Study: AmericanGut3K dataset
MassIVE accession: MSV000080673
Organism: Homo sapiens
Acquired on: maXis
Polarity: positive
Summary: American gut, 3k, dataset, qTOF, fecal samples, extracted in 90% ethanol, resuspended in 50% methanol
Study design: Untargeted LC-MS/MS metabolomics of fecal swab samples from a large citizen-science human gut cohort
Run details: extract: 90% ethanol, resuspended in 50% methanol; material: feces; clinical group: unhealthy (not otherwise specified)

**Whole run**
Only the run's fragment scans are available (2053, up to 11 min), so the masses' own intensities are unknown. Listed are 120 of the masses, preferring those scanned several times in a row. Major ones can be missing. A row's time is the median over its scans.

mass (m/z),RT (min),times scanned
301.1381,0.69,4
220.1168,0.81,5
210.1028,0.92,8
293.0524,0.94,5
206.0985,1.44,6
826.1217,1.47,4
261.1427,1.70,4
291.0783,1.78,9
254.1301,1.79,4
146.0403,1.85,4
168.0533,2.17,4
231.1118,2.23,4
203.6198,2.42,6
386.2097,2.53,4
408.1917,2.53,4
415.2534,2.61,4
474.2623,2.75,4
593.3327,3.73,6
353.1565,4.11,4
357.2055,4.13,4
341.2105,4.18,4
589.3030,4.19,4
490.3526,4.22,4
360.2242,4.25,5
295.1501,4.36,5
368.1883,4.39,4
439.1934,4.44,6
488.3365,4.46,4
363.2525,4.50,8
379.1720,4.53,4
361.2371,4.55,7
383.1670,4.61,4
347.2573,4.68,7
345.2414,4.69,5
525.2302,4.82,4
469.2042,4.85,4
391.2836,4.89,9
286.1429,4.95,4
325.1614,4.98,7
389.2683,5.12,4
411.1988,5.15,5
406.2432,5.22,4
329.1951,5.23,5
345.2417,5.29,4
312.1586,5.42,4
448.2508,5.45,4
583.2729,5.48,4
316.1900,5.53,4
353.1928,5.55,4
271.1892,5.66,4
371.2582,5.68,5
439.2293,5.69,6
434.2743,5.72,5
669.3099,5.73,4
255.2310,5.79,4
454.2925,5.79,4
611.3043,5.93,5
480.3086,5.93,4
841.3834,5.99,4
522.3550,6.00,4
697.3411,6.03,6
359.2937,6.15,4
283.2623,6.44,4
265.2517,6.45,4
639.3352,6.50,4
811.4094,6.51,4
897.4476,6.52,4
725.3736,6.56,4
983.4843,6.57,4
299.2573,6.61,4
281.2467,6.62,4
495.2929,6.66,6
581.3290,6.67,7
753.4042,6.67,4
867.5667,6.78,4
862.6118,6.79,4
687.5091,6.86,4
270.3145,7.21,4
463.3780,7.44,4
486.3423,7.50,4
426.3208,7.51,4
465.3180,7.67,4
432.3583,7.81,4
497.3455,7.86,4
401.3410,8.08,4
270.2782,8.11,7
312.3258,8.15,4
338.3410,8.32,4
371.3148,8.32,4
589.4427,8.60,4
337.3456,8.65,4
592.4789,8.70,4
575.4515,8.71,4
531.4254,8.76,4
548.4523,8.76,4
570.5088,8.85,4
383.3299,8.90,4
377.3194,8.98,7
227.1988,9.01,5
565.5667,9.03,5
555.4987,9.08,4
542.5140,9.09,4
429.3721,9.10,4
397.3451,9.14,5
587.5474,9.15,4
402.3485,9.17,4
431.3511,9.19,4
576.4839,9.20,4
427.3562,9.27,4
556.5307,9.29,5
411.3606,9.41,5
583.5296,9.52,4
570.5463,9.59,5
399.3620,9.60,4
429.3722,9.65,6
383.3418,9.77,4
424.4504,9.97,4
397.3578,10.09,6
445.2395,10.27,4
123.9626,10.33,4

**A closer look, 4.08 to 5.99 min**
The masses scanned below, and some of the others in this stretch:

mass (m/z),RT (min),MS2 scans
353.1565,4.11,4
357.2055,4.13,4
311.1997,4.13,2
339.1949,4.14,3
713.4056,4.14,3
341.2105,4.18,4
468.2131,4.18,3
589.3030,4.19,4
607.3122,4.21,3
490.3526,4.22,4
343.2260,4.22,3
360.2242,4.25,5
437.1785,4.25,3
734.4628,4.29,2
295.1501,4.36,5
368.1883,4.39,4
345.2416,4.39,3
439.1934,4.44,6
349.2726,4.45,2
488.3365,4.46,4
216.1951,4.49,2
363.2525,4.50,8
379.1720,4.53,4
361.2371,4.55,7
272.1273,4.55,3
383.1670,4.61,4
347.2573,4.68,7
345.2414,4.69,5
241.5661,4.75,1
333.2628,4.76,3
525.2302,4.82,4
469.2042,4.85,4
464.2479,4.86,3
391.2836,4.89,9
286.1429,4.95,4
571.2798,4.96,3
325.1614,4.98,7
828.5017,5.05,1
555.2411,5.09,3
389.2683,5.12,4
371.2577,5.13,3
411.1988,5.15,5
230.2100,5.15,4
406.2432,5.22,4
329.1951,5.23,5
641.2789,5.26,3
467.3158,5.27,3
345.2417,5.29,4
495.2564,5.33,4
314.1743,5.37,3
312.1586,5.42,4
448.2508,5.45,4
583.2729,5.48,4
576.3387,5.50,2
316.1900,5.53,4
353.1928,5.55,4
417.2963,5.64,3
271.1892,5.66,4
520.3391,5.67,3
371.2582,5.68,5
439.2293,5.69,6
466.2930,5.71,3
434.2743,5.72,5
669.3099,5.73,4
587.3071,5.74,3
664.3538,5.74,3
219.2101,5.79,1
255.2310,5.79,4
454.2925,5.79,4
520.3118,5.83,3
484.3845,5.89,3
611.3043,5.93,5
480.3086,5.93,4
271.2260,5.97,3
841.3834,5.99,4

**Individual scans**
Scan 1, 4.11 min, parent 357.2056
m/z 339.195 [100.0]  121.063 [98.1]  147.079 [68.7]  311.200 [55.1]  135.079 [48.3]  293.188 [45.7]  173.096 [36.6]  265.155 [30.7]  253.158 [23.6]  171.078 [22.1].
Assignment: C22H29O4+; most likely C22H28O4 as [M+H]+. No structure assigned. Likely class: Steroids and steroid derivatives.
Ranked candidates for C22H28O4 [M+H]+: CC(C(=O)O)C1CCC2C3CCC4=CC(=O)C=CC4(C)C3C(=O)CC12C: 8%; CC1CC2C3CCC4=CC(=O)C=CC4(C)C3CCC2(C)C1C(=O)C(=O)O: 5%; CC(C(=O)O)C1CCC2C3CCC4=CC(=O)C=CC4(C)C3CC(=O)C12C (in silico): 5%; CC1CC2C3CCC4=CC(=O)C=CC4(C)C34OC4CC2(C)C1C(=O)CO: 4%; other: 78%
Fragment ions: m/z 121.063 C8H9O+; m/z 135.079 C9H11O+; m/z 147.079 C10H11O+; m/z 171.078 C12H11O+; m/z 253.158 C18H21O+; m/z 265.155 C19H21O+; m/z 293.188 C21H25O+

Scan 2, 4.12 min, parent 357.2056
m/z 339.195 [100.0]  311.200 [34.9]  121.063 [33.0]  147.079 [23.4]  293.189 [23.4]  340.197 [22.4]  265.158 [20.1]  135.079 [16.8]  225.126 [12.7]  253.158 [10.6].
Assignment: C22H29O4+; most likely C22H28O4 as [M+H]+. No structure assigned.

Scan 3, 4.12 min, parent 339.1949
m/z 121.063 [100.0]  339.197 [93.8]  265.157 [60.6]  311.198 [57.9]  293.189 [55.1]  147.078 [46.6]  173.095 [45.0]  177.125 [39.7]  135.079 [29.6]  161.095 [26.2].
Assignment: Elutes with scan 1, and the two masses fit one molecule, C22H28O4, as [M+H]+ there and [M+H-H2O]+ here. Without that clue: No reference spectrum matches. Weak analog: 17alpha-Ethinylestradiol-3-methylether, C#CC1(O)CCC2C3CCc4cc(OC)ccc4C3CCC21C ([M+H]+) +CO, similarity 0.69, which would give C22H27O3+. No confident formula. Precursor loses CO to 311.198.

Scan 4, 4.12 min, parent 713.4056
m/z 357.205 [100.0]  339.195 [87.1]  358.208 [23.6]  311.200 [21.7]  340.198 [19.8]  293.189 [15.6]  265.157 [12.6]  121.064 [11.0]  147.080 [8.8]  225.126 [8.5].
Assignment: Elutes with scan 1, and together they fit one molecule, C22H28O4, as [M+H]+ there and [2M+H]+ here. The ion is then C44H57O8+.

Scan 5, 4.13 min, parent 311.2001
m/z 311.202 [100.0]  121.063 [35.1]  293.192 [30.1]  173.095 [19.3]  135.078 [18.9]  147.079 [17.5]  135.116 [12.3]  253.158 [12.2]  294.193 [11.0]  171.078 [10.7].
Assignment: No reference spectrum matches. No confident formula. Low-mass fragments fit 135.116 C10H15+.

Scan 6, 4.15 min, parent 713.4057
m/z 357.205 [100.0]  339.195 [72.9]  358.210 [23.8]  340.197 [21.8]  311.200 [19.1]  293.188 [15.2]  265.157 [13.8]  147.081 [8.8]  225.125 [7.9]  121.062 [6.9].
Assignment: Comes out with scan 1, and together they fit one molecule, C22H28O4, as [M+H]+ there and [2M+H]+ here. So this ion is probably C44H57O8+.

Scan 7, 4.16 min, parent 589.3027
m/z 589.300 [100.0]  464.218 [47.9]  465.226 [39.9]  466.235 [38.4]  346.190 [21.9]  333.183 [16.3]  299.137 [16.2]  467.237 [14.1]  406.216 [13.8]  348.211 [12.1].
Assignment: Ion formula probably C33H41N4O6+. This scan alone may not settle the call.
Fragment ions: m/z 299.137 C17H19N2O3+; m/z 333.183 C23H25O2+; m/z 348.211 C15H30N3O6+; m/z 464.218 C31H30NO3+; m/z 465.226 C31H31NO3+•; m/z 466.235 C31H32NO3+

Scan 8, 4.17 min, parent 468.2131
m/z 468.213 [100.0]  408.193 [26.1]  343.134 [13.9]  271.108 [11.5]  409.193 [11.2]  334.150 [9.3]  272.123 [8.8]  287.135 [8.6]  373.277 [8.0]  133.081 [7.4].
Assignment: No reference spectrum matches. No confident formula.

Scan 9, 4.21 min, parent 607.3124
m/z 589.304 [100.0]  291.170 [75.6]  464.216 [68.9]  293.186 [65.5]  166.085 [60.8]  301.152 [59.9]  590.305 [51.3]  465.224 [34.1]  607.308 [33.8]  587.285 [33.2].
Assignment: C33H43N4O7+; most likely C33H42N4O7 as [M+H]+. No structure assigned. Likely class: Tetrapyrroles and derivatives.
Fragment ions: m/z 166.085 C9H12NO2+; m/z 291.170 C19H21N3+•; m/z 301.152 C17H21N2O3+; m/z 465.224 C28H33O6+; m/z 590.305 C33H42N4O6+•; m/z 607.308 precursor

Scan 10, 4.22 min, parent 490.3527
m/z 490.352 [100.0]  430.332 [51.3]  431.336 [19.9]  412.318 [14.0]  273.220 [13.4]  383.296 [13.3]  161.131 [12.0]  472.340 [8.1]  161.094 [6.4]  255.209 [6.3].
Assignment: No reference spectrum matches. No confident formula. Precursor loses H2O to 472.340. Low-mass fragments fit 161.131 C12H17+.

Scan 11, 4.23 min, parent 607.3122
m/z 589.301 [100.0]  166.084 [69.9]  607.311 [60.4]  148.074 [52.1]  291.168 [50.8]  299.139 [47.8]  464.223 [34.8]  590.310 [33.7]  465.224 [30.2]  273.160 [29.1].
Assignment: C33H43N4O7+; most likely C33H42N4O7 as [M+H]+. No structure assigned. Likely class: Tetrapyrroles and derivatives.
Fragment ions: m/z 148.074 C9H10NO+; m/z 166.084 C9H12NO2+; m/z 273.160 C21H21+; m/z 291.168 C16H23N2O3+; m/z 464.223 C22H32N4O7+•; m/z 465.224 C28H33O6+; m/z 607.311 precursor

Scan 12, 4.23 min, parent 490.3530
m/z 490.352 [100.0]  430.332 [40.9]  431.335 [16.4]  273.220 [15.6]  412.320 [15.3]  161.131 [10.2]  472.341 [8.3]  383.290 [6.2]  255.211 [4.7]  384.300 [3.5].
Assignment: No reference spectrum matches. No confident formula. Precursor loses H2O to 472.341. Low-mass fragments fit 161.131 C12H17+.

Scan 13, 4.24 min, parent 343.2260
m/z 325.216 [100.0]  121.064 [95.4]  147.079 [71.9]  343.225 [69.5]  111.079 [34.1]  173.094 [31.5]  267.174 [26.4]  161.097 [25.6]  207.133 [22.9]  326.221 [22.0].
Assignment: Ion formula C22H31O3+; adduct and structure open. This scan alone may not settle the call.

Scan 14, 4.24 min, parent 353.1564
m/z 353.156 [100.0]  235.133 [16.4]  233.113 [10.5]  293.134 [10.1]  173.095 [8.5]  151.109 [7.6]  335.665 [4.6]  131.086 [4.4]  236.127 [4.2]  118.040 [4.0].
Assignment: Ion formula probably C16H26NaO7+.
Ranked candidates for C16H26O7 [M+Na]+: Picrocrocin, CC1=C(C=O)C(C)(C)CC(OC2OC(CO)C(O)C(O)C2O)C1: 8%; CC(=O)OC(C)C(OC(C)=O)C(O)C1(C)OC(=O)CCC1(C)C (in silico): 4%; CC(=O)OC(C)C(O)C(OC(C)=O)C1(C)OC(=O)CCC1(C)C (in silico): 3%; other: 85%
Fragment ions: m/z 118.040 C8H6O+•; m/z 151.109 C8H16NaO+; m/z 173.095 C12H13O+; m/z 233.113 C12H18NaO3+; m/z 293.134 C14H22NaO5+; m/z 353.156 precursor

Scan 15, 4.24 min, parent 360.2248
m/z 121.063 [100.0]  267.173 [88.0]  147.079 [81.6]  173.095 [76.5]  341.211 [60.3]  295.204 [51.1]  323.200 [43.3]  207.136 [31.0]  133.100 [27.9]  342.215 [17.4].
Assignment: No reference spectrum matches. Candidate ion formulas, none certain: C20H30N3O3+ 0.44. Low-mass fragments fit 133.100 C10H13+.

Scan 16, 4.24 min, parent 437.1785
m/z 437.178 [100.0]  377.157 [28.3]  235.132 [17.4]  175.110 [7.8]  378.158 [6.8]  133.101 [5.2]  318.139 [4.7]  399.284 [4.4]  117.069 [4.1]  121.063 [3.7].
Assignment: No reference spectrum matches. No confident formula. Precursor loses C2H4O2 to 377.157. Low-mass fragments fit 133.101 C10H13+, 117.069 C9H9+.

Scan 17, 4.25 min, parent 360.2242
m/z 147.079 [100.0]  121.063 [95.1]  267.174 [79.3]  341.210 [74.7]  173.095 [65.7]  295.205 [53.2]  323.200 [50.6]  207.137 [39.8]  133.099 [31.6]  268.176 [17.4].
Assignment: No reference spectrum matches. No confident formula.

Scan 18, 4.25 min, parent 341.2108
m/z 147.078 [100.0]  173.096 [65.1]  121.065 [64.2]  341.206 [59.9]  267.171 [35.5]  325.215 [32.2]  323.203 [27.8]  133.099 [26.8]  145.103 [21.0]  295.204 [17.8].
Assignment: Ion formula C22H29O3+; adduct and structure open. This scan alone may not settle the call.

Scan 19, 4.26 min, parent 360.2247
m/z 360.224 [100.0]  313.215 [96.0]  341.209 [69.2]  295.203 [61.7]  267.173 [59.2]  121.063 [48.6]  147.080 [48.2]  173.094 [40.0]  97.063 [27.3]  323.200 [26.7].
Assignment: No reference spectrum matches. No confident formula.

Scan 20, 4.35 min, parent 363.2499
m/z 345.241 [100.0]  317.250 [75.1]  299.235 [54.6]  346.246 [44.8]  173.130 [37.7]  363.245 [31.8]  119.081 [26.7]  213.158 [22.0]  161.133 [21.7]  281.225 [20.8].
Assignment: Ion formula C22H35O4+; adduct and structure open. This scan alone may not settle the call.

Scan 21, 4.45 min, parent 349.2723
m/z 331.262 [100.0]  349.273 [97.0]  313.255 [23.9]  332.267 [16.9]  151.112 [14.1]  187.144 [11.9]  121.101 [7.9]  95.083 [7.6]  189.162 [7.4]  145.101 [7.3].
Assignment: C22H37O3+; most likely C22H36O3 as [M+H]+. No structure assigned.
Ranked candidates for C22H36O3 [M+H]+: CC12CCC3C(CCC4CC(O)(CCCO)CCC43C)C1CCC2=O: 14%; CC(C)(O)C1CCC2C3CCC4CC(O)CCC4(C)C3C(=O)CC21C: 7%; Dinorlithocholic acid, CC(C(=O)O)C1CCC2C3CCC4CC(O)CCC4(C)C3CCC12C: 4%; other: 75%
Fragment ions: m/z 121.101 C9H13+; m/z 189.162 C14H21+; m/z 331.262 C22H35O2+; m/z 349.273 precursor

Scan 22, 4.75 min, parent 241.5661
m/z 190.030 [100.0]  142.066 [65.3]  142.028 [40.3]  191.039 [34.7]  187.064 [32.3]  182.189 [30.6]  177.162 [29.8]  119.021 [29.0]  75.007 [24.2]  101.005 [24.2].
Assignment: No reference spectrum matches. No confident formula.

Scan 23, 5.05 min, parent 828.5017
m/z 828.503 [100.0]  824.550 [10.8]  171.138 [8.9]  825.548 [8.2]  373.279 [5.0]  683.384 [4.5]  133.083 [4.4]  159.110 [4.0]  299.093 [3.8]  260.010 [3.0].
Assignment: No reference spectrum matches. No confident formula.

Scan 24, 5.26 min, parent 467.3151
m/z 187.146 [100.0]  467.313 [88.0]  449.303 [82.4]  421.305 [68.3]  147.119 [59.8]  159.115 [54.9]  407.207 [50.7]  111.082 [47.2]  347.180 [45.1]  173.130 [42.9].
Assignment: Ion formula C30H43O4+; adduct and structure open.

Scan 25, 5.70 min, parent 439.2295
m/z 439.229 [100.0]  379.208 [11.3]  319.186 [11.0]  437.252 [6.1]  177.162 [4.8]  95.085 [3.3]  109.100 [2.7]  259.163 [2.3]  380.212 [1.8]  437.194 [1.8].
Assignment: C21H36NaO8+; most likely C21H36O8 as [M+Na]+. No structure assigned. Likely class: Carboxylic acids and derivatives.
Fragment ions: m/z 95.085 C7H11+; m/z 109.100 C8H13+; m/z 177.162 C13H21+; m/z 259.163 C15H24NaO2+; m/z 379.208 C21H31O6+; m/z 439.229 precursor

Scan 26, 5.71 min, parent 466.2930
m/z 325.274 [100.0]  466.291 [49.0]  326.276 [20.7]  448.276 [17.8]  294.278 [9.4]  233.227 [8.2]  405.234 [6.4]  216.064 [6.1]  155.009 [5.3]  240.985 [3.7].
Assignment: lysophosphatidylethanolamine; LPE 17:1; C22H44NO7P; [M+H]+.
Fragment ions: m/z 155.009 C3H8O5P+; m/z 294.278 C19H36NO+; m/z 405.234 C20H38O6P+; m/z 448.276 C22H43NO6P+; m/z 466.291 precursor

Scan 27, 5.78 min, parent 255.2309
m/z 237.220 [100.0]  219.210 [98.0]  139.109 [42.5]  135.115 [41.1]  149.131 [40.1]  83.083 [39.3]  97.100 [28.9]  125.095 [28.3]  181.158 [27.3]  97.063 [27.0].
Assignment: Ion formula C16H31O2+; adduct and structure open.
Fragment ions: m/z 97.063 C6H9O+; m/z 97.100 C7H13+; m/z 125.095 C8H13O+; m/z 135.115 C10H15+; m/z 181.158 C12H21O+; m/z 219.210 C16H27+; m/z 237.220 C16H29O+

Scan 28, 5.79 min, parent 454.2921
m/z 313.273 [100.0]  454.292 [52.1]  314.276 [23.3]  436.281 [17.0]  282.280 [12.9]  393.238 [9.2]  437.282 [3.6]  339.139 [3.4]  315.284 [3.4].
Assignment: Fragments are those of a lysophosphatidylethanolamine. Mass fits LPE 16:0, C21H44NO7P, as [M+H]+.
Fragment ions: m/z 393.238 C19H38O6P+; m/z 436.281 C21H43NO6P+; m/z 454.292 precursor

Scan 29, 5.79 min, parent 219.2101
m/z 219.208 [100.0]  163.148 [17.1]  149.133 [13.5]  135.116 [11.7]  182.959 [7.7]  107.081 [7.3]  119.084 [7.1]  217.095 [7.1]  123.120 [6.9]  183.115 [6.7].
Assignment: Ion formula C16H27+; adduct and structure open.

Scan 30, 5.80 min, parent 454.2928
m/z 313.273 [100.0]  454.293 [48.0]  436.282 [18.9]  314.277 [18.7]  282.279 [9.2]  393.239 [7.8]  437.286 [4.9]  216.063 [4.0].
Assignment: Fragments are those of a lysophosphatidylethanolamine. Mass fits LPE 16:0, C21H44NO7P, as [M+H]+.
Fragment ions: m/z 313.273 C19H37O3+; m/z 454.293 precursor

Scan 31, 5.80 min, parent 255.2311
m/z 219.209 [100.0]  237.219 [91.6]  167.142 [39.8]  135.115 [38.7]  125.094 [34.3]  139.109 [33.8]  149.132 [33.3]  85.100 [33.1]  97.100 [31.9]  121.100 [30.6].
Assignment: Ion formula C16H31O2+; adduct and structure open.
Fragment ions: m/z 85.100 C6H13+; m/z 97.100 C7H13+; m/z 121.100 C9H13+; m/z 125.094 C8H13O+; m/z 135.115 C10H15+; m/z 139.109 C9H15O+; m/z 167.142 C11H19O+; m/z 219.209 C16H27+; m/z 237.219 C16H29O+

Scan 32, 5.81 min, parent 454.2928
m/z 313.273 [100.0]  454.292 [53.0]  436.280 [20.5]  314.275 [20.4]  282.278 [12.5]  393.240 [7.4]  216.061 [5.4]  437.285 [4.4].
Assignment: Lipid: LPE 16:0 (C21H44NO7P, [M+H]+).
Fragment ions: m/z 216.061 C5H15NO6P+; m/z 282.278 C18H36NO+; m/z 313.273 C19H37O3+; m/z 436.280 C21H43NO6P+; m/z 454.292 precursor

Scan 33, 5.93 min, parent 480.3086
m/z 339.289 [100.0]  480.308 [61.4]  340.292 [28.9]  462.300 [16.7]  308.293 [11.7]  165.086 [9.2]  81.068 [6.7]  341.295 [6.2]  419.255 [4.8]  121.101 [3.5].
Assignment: Lipid: LPE 18:1 (C23H46NO7P, [M+H]+).
Fragment ions: m/z 308.293 C20H38NO+; m/z 480.308 precursor

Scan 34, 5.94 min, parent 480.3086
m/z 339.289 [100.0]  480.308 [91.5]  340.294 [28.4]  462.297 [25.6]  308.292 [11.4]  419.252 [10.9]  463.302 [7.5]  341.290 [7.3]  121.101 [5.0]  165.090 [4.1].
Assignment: Level 4: C30H42NO4+.
Fragment ions: m/z 165.090 C10H13O2+; m/z 339.289 C24H37N+•; m/z 419.252 C28H35O3+; m/z 462.297 C30H40NO3+; m/z 480.308 precursor

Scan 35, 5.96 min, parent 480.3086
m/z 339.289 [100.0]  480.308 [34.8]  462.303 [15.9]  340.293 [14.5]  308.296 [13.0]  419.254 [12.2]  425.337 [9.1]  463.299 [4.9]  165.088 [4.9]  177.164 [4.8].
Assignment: LPE 18:1, C23H46NO7P, [M+H]+; lysophosphatidylethanolamine by its class-specific fragments.
Fragment ions: m/z 419.254 C21H40O6P+; m/z 480.308 precursor

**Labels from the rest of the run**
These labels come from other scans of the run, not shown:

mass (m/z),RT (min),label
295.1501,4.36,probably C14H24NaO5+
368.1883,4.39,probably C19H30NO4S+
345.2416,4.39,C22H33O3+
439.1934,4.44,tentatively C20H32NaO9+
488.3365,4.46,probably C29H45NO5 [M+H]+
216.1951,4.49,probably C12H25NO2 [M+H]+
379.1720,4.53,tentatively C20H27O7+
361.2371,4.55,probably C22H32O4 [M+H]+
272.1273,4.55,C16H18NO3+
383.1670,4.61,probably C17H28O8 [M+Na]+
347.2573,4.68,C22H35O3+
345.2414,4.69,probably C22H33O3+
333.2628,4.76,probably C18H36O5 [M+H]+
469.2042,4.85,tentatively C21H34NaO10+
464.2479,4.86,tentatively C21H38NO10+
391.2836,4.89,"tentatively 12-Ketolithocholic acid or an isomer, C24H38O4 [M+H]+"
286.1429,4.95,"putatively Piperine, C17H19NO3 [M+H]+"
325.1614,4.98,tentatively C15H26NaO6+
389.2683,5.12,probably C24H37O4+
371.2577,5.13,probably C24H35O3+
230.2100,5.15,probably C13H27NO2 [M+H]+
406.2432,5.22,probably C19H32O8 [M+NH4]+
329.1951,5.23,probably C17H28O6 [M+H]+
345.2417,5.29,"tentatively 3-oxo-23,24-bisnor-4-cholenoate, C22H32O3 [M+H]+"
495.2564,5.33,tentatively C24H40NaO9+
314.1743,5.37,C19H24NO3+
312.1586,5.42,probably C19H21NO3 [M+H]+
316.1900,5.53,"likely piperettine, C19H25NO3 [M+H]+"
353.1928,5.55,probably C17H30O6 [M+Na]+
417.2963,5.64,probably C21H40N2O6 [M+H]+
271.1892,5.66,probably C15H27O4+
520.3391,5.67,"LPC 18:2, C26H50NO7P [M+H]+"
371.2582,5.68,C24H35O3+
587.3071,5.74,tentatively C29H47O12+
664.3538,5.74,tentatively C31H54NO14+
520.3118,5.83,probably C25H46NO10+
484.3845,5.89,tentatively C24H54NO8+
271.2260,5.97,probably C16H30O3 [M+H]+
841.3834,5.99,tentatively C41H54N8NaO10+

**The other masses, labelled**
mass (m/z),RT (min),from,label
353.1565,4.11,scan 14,tentatively C16H26NaO7+
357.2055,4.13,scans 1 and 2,probably C22H28O4 [M+H]+
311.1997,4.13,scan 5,unknown
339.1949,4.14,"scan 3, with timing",probably [M+H-H2O]+ of the molecule that gives 357.2055 (C22H28O4)
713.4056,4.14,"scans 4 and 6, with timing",probably [2M+H]+ of the molecule that gives 357.2055 (C22H28O4)
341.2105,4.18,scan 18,probably C22H29O3+
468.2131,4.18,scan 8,unknown
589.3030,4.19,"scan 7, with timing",probably [M+H-H2O]+ of the molecule that gives 607.3122 (C33H42N4O7)
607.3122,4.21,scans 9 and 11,probably C33H42N4O7 [M+H]+
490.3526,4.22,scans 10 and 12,unknown
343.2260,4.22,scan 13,probably C22H31O3+
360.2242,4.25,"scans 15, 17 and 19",unknown
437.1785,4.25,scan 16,unknown
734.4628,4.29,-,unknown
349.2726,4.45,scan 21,probably C22H36O3 [M+H]+
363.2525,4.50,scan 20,probably C22H35O4+
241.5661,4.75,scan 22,unknown
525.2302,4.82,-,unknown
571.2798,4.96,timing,probably [2M+H]+ of the molecule that gives 286.1429 (putatively Piperine)
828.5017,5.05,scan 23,unknown
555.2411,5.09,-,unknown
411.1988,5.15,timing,probably [M+Na]+ of the molecule that gives 406.2432 (C19H32O8)
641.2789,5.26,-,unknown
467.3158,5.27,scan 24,probably C30H43O4+
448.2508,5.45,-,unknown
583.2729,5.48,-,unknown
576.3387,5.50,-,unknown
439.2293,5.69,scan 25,probably C21H36O8 [M+Na]+
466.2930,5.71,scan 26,"LPE 17:1, C22H44NO7P [M+H]+"
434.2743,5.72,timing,probably [M+NH4]+ of the molecule that gives 439.2293 (C21H36O8)
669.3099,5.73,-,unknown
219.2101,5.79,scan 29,probably C16H27+
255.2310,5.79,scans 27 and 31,C16H31O2+
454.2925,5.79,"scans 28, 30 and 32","LPE 16:0, C21H44NO7P [M+H]+"
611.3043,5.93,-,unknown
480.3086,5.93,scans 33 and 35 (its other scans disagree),"LPE 18:1, C23H46NO7P [M+H]+"

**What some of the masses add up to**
- At 4.13 min, 3 masses probably come from one molecule, C22H28O4: 357.2055 [M+H]+, 339.1949 [M+H-H2O]+ and 713.4056 [2M+H]+.
- At 4.21 min, 2 masses probably come from one molecule, C33H42N4O7: 607.3122 [M+H]+ and 589.3030 [M+H-H2O]+.
- At 4.95 min, 2 masses probably come from one molecule, putatively Piperine (C17H19NO3): 286.1429 [M+H]+ and 571.2798 [2M+H]+.
- At 5.22 min, 2 masses probably come from one molecule, C19H32O8: 406.2432 [M+NH4]+ and 411.1988 [M+Na]+.
- At 5.69 min, 2 masses probably come from one molecule, C21H36O8: 439.2293 [M+Na]+ and 434.2743 [M+NH4]+.